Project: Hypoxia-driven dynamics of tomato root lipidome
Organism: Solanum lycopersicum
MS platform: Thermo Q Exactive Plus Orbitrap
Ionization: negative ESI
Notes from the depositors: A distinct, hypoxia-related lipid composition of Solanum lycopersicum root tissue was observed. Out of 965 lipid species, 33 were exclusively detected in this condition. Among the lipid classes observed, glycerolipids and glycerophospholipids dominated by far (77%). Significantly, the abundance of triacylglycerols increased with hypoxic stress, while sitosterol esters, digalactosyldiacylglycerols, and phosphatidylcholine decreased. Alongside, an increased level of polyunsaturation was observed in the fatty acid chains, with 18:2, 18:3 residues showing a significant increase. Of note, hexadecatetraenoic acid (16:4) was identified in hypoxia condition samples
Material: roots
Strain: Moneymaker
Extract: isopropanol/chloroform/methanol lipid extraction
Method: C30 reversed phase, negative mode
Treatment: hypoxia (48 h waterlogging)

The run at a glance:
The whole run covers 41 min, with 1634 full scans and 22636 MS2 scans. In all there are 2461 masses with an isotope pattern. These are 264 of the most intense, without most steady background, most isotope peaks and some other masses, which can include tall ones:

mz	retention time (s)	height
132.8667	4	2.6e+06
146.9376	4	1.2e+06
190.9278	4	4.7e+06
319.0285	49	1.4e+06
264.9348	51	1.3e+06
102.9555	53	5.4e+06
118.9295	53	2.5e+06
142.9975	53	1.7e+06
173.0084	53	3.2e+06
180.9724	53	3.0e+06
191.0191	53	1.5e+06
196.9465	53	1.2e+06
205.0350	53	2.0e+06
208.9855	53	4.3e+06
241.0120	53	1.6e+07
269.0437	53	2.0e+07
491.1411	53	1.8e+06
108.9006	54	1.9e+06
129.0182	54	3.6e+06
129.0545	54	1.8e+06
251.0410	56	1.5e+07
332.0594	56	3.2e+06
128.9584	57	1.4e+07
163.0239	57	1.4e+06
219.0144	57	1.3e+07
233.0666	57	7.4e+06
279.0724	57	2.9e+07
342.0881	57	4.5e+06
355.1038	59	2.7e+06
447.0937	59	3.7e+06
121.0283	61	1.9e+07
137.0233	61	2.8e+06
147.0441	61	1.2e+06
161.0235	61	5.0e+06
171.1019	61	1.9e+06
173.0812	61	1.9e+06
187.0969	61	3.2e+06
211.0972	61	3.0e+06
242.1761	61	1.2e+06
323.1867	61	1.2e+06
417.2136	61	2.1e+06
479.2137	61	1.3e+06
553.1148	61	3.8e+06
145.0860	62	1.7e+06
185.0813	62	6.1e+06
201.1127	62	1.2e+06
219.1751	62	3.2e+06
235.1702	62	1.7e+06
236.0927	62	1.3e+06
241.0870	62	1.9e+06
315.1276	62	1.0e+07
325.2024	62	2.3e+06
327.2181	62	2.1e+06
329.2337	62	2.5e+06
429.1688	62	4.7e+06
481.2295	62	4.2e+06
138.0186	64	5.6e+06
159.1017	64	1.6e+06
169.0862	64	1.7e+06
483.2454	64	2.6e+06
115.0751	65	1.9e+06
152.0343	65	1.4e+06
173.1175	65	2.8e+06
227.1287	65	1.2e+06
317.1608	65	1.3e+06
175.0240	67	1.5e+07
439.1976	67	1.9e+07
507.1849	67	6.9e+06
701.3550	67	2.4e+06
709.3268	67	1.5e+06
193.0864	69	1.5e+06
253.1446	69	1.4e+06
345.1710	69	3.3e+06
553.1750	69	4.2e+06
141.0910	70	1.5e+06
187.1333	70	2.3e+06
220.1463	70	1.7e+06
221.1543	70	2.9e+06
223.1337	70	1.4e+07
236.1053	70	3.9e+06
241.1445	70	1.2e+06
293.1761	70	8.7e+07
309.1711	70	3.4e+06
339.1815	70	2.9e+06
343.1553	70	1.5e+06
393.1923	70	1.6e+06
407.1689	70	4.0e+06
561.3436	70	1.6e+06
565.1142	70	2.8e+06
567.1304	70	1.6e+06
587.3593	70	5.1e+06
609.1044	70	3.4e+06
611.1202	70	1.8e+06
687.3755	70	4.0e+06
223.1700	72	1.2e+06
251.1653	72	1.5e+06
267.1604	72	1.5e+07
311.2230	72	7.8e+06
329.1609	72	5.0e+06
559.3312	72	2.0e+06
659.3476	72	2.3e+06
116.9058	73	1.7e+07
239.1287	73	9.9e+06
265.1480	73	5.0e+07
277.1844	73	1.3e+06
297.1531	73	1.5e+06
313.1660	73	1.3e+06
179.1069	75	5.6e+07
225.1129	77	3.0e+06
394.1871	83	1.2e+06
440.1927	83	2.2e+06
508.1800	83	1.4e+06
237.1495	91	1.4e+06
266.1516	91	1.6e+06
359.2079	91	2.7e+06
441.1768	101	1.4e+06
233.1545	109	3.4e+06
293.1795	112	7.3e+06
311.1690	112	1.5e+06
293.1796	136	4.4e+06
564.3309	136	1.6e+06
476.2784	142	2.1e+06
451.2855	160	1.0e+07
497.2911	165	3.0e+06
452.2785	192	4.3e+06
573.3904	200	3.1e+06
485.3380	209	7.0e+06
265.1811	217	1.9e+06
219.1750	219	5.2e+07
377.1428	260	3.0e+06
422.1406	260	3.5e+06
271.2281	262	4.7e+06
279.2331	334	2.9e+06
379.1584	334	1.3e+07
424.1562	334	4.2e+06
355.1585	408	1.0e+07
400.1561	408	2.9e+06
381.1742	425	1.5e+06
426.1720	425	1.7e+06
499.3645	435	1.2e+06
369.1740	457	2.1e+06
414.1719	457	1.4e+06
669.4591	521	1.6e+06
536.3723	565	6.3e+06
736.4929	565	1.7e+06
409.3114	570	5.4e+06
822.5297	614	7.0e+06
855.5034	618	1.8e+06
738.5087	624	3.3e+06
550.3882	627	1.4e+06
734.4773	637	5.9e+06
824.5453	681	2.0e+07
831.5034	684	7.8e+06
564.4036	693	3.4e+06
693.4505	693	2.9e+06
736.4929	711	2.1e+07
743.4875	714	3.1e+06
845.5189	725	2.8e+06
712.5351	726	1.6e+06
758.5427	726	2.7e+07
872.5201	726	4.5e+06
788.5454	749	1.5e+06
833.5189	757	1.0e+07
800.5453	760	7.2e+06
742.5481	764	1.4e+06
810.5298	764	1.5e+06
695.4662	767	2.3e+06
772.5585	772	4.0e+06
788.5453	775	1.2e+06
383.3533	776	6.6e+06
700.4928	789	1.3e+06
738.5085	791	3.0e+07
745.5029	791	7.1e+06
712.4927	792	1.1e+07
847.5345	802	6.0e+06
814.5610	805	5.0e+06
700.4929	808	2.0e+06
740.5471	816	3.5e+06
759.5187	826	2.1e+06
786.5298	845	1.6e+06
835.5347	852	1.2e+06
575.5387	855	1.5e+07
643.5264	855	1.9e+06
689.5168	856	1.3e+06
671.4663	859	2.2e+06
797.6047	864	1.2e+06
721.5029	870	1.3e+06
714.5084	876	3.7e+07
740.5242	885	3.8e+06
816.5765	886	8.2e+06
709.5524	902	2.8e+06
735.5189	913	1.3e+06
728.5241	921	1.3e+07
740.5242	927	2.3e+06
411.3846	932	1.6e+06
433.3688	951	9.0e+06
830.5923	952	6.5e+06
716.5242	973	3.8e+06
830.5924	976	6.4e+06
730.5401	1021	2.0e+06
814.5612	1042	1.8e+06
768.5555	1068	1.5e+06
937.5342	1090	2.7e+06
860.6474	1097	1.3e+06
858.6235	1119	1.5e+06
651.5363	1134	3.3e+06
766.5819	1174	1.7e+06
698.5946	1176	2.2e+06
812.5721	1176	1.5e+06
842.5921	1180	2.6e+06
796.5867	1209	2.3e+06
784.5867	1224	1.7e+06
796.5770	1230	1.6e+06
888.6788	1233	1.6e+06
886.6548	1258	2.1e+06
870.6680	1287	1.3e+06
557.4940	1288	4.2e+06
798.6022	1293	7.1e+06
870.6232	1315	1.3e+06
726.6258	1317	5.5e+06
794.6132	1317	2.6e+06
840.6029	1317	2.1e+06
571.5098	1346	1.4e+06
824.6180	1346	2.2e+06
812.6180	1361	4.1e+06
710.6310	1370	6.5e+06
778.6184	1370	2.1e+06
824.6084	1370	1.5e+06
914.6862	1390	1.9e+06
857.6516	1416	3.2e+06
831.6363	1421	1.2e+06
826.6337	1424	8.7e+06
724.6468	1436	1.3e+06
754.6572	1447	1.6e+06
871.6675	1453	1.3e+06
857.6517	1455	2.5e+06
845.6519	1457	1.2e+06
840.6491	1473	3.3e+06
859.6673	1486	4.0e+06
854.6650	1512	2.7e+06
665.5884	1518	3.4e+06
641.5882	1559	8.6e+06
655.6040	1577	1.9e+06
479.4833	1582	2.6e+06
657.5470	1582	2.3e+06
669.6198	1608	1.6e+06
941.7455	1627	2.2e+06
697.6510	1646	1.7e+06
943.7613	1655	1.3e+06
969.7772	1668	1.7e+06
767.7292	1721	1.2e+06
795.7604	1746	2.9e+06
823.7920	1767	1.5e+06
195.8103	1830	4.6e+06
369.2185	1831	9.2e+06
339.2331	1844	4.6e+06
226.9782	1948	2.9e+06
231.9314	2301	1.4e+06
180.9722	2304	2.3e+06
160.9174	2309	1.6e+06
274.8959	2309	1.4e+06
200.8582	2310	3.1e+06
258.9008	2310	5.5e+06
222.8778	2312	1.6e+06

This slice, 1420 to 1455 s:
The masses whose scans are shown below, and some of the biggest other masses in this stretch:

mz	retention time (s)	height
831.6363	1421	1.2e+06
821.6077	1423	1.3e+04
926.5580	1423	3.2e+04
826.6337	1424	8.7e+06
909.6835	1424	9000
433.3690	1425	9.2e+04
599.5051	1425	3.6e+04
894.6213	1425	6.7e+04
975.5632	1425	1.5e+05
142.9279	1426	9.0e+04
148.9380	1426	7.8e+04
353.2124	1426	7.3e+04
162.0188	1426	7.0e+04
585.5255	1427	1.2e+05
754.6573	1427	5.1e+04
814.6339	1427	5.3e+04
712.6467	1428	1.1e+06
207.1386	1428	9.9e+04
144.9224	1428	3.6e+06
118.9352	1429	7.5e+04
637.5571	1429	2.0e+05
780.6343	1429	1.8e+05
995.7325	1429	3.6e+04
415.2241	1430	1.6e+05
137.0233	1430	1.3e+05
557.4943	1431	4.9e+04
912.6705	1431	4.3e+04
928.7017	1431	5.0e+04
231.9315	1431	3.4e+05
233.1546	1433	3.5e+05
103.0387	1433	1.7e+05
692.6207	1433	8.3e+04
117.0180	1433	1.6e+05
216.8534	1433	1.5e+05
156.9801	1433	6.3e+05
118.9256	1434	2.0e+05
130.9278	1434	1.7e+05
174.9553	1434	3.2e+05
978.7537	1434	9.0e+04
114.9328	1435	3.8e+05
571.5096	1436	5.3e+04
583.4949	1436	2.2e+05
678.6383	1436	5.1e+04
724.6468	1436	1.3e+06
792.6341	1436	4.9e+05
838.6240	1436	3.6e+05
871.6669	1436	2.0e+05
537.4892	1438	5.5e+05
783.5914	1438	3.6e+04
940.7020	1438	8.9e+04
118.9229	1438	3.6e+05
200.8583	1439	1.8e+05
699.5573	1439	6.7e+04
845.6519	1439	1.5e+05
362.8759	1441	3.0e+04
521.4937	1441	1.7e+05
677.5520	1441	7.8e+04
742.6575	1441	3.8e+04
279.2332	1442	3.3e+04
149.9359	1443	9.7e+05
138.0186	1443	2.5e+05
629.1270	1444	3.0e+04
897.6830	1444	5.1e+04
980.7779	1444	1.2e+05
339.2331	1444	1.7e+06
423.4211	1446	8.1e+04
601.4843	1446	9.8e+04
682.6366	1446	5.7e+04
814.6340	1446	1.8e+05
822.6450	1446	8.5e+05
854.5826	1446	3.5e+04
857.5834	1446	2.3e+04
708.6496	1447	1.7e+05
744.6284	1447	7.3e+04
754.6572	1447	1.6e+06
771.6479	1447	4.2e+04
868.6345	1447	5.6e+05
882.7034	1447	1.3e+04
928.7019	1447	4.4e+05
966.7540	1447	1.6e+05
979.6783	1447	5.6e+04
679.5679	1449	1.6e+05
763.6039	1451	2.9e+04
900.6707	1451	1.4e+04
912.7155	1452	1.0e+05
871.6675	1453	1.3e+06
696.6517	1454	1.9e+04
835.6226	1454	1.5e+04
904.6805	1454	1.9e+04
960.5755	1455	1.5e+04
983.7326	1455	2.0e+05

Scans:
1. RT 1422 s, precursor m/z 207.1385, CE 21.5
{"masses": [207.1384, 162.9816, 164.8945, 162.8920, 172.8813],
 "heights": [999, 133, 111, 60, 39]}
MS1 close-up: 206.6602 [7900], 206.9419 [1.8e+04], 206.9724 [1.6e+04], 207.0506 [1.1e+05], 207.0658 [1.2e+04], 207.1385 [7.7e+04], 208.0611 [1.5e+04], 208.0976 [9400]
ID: Reads as inorganic or metal-containing ion. The spectrum may be mixed.

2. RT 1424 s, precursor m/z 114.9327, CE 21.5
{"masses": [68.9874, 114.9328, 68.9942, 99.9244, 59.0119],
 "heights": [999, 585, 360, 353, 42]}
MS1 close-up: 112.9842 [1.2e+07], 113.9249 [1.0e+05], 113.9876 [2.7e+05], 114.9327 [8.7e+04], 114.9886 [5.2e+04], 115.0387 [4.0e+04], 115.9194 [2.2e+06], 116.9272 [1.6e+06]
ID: Reads as inorganic or metal-containing ion. The spectrum may be mixed.

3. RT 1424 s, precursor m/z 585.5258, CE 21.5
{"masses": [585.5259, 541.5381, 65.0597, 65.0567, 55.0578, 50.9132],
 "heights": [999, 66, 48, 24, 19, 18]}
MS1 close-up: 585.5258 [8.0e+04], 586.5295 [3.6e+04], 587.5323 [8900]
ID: Ion formula probably C39H69O3-. This scan alone may not settle the call.

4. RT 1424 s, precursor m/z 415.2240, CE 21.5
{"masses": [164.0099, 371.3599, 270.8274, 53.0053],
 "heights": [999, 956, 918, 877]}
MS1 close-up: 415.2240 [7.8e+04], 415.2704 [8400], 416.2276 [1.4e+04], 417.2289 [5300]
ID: Ion formula probably C23H31N2O5-. This scan alone may not settle the call. Much of the strong signal is not assigned to this ion.

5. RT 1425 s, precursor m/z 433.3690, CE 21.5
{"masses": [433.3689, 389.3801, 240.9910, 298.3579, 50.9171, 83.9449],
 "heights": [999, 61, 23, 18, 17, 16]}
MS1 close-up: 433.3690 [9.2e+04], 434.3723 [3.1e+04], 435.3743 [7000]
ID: Ion formula probably C28H49O3-.

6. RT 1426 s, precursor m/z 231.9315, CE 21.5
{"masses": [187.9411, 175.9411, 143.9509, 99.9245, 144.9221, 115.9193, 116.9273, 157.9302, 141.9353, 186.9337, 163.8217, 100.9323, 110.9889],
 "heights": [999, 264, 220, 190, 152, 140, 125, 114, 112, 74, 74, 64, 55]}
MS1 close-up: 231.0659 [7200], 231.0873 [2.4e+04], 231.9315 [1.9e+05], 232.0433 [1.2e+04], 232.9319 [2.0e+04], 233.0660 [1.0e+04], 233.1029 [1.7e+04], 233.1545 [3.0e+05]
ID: Reads as inorganic or metal-containing ion.

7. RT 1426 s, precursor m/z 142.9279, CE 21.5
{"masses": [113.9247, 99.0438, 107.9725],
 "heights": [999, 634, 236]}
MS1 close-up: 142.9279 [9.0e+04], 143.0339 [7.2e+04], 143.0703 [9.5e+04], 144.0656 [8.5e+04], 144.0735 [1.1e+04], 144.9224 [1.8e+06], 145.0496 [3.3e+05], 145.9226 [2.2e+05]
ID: Reads as inorganic or metal-containing ion. This scan alone may not settle the call. The spectrum may be mixed.

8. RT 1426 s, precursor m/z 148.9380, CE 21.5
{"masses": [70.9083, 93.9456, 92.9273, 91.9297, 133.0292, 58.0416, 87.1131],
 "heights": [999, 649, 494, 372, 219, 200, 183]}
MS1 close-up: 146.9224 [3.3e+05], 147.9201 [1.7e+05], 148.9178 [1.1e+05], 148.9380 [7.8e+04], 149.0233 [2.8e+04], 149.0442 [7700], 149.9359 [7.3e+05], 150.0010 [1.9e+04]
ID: Reads as inorganic or metal-containing ion. The spectrum may be mixed.

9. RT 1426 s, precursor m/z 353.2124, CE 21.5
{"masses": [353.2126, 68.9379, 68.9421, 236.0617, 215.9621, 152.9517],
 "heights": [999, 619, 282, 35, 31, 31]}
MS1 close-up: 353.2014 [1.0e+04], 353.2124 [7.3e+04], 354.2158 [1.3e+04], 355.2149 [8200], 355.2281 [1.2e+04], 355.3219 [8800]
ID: Ion formula probably C23H29O3-. This scan alone may not settle the call.

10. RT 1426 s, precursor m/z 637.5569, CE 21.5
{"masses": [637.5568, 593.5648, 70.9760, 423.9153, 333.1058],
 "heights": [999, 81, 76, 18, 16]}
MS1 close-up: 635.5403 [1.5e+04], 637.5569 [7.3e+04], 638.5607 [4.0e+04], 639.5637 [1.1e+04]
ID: Reads as inorganic or metal-containing ion.

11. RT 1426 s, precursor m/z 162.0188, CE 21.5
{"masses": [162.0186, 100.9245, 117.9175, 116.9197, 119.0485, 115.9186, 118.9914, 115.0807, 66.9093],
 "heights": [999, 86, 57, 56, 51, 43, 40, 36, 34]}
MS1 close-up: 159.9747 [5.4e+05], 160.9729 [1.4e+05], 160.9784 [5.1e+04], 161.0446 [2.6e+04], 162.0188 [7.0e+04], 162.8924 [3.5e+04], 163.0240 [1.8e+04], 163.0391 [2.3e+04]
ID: Reads as inorganic or metal-containing ion.

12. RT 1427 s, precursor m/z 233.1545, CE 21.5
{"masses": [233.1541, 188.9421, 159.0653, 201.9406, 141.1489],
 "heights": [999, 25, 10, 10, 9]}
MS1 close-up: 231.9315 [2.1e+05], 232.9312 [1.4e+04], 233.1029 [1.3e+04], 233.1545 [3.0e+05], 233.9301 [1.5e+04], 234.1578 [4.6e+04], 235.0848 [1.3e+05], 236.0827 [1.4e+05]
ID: Reads as inorganic or metal-containing ion. This scan alone may not settle the call.

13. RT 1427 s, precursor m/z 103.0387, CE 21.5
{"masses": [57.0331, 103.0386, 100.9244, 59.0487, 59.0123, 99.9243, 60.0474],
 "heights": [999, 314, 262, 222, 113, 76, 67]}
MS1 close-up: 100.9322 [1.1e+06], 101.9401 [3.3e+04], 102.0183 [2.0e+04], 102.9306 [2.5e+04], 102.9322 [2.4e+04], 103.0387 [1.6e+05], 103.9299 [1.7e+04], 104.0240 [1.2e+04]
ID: Precursor loses CO2 to 59.0487, CH2O2 to 57.0331. No confident formula. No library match.

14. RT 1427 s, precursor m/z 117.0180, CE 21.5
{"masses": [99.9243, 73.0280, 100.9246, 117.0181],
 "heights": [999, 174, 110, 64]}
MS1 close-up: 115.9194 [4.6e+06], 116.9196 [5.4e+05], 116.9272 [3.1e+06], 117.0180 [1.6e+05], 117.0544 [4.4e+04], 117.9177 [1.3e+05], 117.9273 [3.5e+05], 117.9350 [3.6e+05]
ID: Reads as inorganic or metal-containing ion. The spectrum may be mixed.

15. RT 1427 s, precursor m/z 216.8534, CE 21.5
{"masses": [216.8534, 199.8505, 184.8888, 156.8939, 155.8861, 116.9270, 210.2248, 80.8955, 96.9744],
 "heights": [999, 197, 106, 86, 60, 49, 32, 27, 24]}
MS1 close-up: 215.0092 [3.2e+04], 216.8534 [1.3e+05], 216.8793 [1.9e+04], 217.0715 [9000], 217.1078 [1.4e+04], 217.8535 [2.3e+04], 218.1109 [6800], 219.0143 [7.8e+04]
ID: Reads as inorganic or metal-containing ion.

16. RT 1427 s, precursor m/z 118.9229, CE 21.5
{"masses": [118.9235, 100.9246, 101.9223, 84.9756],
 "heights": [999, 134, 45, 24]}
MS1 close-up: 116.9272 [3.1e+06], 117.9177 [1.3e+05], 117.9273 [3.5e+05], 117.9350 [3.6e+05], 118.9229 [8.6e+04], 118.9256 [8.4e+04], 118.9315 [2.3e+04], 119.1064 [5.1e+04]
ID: Reads as inorganic or metal-containing ion. This scan alone may not settle the call. The spectrum may be mixed.

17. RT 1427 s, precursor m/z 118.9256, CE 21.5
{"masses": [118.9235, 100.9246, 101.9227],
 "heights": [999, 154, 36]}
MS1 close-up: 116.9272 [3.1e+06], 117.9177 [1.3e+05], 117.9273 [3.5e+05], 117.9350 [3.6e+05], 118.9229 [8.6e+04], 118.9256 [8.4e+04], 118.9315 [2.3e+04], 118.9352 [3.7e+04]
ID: Reads as inorganic or metal-containing ion. This scan alone may not settle the call. The spectrum may be mixed.

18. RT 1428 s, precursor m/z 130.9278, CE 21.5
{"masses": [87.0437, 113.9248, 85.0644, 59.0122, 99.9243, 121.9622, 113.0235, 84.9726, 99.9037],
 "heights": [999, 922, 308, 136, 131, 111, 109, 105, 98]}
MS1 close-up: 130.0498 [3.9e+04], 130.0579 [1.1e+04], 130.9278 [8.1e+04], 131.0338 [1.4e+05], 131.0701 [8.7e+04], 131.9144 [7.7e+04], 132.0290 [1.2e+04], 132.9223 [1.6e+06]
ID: Reads as inorganic or metal-containing ion. The spectrum may be mixed.

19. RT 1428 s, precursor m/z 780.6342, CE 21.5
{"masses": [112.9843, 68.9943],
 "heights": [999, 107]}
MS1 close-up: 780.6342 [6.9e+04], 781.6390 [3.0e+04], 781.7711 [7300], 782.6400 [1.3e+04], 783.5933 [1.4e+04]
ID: Ion formula probably C44H87NNaO8-. This ion alone may not settle the call.

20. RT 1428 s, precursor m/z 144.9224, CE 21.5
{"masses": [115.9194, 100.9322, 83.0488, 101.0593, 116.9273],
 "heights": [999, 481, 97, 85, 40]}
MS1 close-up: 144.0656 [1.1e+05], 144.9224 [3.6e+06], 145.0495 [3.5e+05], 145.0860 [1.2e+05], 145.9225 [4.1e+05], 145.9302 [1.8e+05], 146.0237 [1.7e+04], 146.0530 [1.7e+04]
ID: Reads as inorganic or metal-containing ion.

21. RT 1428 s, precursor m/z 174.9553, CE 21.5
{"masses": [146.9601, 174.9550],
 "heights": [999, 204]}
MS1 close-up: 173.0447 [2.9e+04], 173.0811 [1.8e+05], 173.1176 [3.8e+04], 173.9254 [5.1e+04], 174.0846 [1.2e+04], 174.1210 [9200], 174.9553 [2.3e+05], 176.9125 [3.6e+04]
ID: Reads as inorganic or metal-containing ion. This scan alone may not settle the call.

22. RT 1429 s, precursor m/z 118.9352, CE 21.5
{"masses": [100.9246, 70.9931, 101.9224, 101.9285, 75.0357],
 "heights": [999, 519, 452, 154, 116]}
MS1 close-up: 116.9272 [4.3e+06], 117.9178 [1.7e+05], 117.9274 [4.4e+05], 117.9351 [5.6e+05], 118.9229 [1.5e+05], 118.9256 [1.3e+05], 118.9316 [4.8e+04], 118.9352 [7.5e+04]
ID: Reads as inorganic or metal-containing ion. The spectrum may be mixed.

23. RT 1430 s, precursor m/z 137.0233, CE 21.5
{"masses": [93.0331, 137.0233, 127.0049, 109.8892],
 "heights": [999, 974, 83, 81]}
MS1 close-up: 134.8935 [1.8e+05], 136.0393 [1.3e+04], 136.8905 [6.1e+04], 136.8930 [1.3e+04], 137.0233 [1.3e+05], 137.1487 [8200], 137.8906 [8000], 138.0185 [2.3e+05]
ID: Reads as inorganic or metal-containing ion. This scan alone may not settle the call.

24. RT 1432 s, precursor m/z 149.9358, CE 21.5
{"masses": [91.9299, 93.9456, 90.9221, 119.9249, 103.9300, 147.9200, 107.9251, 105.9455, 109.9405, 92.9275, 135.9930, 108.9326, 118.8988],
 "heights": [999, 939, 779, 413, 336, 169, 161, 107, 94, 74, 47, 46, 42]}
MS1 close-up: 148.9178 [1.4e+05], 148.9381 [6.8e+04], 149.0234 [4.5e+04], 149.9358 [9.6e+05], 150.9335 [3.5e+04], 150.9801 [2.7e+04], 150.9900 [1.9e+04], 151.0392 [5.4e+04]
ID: Reads as inorganic or metal-containing ion.

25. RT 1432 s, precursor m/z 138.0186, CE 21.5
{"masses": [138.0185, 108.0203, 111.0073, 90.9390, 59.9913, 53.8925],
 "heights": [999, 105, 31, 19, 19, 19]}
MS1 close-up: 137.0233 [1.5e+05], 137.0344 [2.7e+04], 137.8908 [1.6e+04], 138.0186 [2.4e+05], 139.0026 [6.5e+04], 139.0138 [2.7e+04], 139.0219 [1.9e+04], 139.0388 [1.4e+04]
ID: Reads as inorganic or metal-containing ion. This scan alone may not settle the call.

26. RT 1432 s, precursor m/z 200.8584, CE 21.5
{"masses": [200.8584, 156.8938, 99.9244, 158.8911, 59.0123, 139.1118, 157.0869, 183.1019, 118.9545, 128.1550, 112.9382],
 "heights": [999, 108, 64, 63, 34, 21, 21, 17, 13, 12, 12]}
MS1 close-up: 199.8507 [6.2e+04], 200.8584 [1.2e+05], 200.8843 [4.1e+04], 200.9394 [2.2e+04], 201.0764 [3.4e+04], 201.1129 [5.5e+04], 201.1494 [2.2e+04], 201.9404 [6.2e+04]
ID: Reads as inorganic or metal-containing ion. The spectrum may be mixed.

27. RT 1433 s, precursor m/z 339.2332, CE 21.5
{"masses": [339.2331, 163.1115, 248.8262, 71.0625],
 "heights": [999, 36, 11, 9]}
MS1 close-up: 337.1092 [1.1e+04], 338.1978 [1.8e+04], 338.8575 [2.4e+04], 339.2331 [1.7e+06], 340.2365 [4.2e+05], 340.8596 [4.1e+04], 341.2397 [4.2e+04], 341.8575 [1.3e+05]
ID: Ion formula probably C23H31O2-.

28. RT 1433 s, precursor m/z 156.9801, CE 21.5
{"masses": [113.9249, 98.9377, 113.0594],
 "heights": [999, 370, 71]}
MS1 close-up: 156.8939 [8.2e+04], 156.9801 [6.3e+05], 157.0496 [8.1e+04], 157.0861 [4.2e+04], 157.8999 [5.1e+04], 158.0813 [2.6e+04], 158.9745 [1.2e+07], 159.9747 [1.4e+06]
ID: Reads as inorganic or metal-containing ion.

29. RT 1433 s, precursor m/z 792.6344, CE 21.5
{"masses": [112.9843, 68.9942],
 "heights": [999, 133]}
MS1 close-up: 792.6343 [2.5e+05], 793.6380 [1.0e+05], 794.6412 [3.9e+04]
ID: Ion formula probably C45H87NNaO8-. This ion alone may not settle the call.

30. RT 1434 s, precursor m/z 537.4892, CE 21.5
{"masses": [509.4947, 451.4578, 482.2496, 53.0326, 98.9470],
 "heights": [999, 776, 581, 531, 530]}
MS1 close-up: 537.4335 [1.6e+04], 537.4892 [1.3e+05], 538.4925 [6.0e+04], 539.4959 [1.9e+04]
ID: Ion formula C34H65O4-; adduct and structure open.

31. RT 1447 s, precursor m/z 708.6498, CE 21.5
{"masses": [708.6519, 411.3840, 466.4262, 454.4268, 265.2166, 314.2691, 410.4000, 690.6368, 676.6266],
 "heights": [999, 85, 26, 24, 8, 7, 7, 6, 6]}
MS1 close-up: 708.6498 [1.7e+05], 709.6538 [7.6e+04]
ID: Formula only (level 4): ion C44H86NO5-; adduct uncertain.
Peak assignments: 265.2166 = C17H29O2-; 314.2691 = C18H36NO3-; 410.4000 = C26H52NO2-; 411.3840 = C26H51O3-; 454.4268 = C28H56NO3-; 466.4262 = C29H56NO3-; 676.6266 = C43H82NO4- (loss of CH4O); 708.6519 = C44H86NO5- (precursor)

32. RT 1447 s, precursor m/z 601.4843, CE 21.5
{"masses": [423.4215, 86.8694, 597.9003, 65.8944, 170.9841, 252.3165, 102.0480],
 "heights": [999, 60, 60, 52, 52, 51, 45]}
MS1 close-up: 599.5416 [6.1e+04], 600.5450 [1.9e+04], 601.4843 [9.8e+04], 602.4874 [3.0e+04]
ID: Candidate ion formulas, none certain: C38H65O5-, score 0.78. If right, neutral C38H66O5, [M-H]-. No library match.

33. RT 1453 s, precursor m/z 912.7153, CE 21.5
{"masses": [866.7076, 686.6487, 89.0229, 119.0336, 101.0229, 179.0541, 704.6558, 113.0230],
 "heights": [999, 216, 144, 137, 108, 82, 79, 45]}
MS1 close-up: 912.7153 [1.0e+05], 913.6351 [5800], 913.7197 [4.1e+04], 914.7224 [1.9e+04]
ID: Ion formula C52H98NO11-; adduct and structure open.
Peak assignments: 704.6558 = C45H86NO4-; 866.7076 = C51H96NO9- (loss of CH2O2)

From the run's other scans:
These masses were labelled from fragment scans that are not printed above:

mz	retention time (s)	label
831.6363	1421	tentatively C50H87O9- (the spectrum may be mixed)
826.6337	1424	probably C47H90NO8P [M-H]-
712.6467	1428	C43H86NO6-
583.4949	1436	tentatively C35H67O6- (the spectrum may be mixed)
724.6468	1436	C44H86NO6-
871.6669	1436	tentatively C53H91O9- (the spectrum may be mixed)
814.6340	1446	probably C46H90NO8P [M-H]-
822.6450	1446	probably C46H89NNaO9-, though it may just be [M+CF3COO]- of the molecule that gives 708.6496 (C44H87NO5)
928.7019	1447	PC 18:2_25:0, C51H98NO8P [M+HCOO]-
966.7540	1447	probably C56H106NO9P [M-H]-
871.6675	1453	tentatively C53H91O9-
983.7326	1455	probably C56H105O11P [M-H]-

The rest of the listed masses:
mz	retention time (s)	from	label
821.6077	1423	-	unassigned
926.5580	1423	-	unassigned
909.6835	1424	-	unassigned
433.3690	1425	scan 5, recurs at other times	tentatively C28H49O3- (perhaps background, or a peak's tail)
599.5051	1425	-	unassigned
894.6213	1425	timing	probably [M-H+HCOONa]- of the molecule that gives 826.6337 (C47H90NO8P)
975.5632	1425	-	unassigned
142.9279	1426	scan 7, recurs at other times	probably an inorganic or metal-containing ion (perhaps background, or a peak's tail)
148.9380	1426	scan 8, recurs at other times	probably an inorganic or metal-containing ion (perhaps background, or a peak's tail)
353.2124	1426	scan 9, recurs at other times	tentatively C23H29O3- (perhaps background, or a peak's tail)
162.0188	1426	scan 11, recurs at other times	probably an inorganic or metal-containing ion (perhaps background, or a peak's tail)
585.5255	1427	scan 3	tentatively C39H69O3-
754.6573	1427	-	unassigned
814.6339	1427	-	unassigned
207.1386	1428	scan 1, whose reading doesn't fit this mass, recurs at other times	unassigned (perhaps background, or a peak's tail)
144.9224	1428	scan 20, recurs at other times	probably an inorganic or metal-containing ion (perhaps background, or a peak's tail)
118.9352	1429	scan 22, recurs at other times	probably an inorganic or metal-containing ion (perhaps background, or a peak's tail)
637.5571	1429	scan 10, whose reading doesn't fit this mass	unassigned
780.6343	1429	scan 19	tentatively C44H87NNaO8-
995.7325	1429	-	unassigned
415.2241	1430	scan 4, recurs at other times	tentatively C23H31N2O5- (the spectrum may be mixed) (perhaps background, or a peak's tail)
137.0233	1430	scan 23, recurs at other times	probably an inorganic or metal-containing ion (perhaps background, or a peak's tail)
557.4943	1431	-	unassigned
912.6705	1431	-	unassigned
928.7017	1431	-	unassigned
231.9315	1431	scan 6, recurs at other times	probably an inorganic or metal-containing ion (perhaps background, or a peak's tail)
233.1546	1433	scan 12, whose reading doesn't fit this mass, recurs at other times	unassigned (perhaps background, or a peak's tail)
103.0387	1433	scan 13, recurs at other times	unassigned (perhaps background, or a peak's tail)
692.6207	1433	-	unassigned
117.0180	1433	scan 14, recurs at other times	probably an inorganic or metal-containing ion (perhaps background, or a peak's tail)
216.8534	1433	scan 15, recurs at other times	probably an inorganic or metal-containing ion (perhaps background, or a peak's tail)
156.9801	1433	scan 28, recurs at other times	probably an inorganic or metal-containing ion (perhaps background, or a peak's tail)
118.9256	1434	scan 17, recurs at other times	probably an inorganic or metal-containing ion (perhaps background, or a peak's tail)
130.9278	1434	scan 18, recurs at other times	probably an inorganic or metal-containing ion (perhaps background, or a peak's tail)
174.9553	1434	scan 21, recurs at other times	probably an inorganic or metal-containing ion (perhaps background, or a peak's tail)
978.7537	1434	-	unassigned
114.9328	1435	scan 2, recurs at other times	probably an inorganic or metal-containing ion (perhaps background, or a peak's tail)
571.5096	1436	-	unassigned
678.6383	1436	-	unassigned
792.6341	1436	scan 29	tentatively C45H87NNaO8-
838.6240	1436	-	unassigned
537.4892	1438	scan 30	probably C34H65O4-
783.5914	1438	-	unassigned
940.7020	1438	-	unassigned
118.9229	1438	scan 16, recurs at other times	probably an inorganic or metal-containing ion (perhaps background, or a peak's tail)
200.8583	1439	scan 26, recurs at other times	probably an inorganic or metal-containing ion (perhaps background, or a peak's tail)
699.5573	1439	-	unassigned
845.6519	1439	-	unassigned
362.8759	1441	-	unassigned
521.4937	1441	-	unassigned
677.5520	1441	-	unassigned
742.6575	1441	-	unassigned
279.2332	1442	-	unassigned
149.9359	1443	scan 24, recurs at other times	probably an inorganic or metal-containing ion (perhaps background, or a peak's tail)
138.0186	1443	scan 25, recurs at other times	probably an inorganic or metal-containing ion (perhaps background, or a peak's tail)
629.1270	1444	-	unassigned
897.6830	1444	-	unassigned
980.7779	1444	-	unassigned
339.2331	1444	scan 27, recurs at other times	tentatively C23H31O2- (perhaps background, or a peak's tail)
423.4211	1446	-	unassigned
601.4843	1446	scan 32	unassigned
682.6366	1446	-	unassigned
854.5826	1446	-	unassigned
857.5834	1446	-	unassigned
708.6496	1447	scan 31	C44H86NO5-, which with 754.6572, 744.6284 and 771.6479 fits [M-H]- of C44H87NO5
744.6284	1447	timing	probably [M+Cl]- of the molecule that gives 708.6496 (C44H87NO5)
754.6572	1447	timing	probably [M+HCOO]- of the molecule that gives 708.6496 (C44H87NO5)
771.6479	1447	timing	probably [M+NO3]- of the molecule that gives 708.6496 (C44H87NO5)
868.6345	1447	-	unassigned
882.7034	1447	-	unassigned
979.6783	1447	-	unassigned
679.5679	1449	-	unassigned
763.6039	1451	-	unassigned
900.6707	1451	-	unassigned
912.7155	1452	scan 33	C52H98NO11-
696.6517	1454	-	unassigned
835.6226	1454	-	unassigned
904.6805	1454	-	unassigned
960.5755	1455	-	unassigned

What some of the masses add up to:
- At 1424 s, 2 masses probably come from one molecule, C47H90NO8P: 826.6337 [M-H]- and 894.6213 [M-H+HCOONa]-.
- At 1447 s, 4 masses probably come from one molecule, C44H87NO5: 708.6496 [M-H]-, 754.6572 [M+HCOO]-, 744.6284 [M+Cl]- and 771.6479 [M+NO3]-.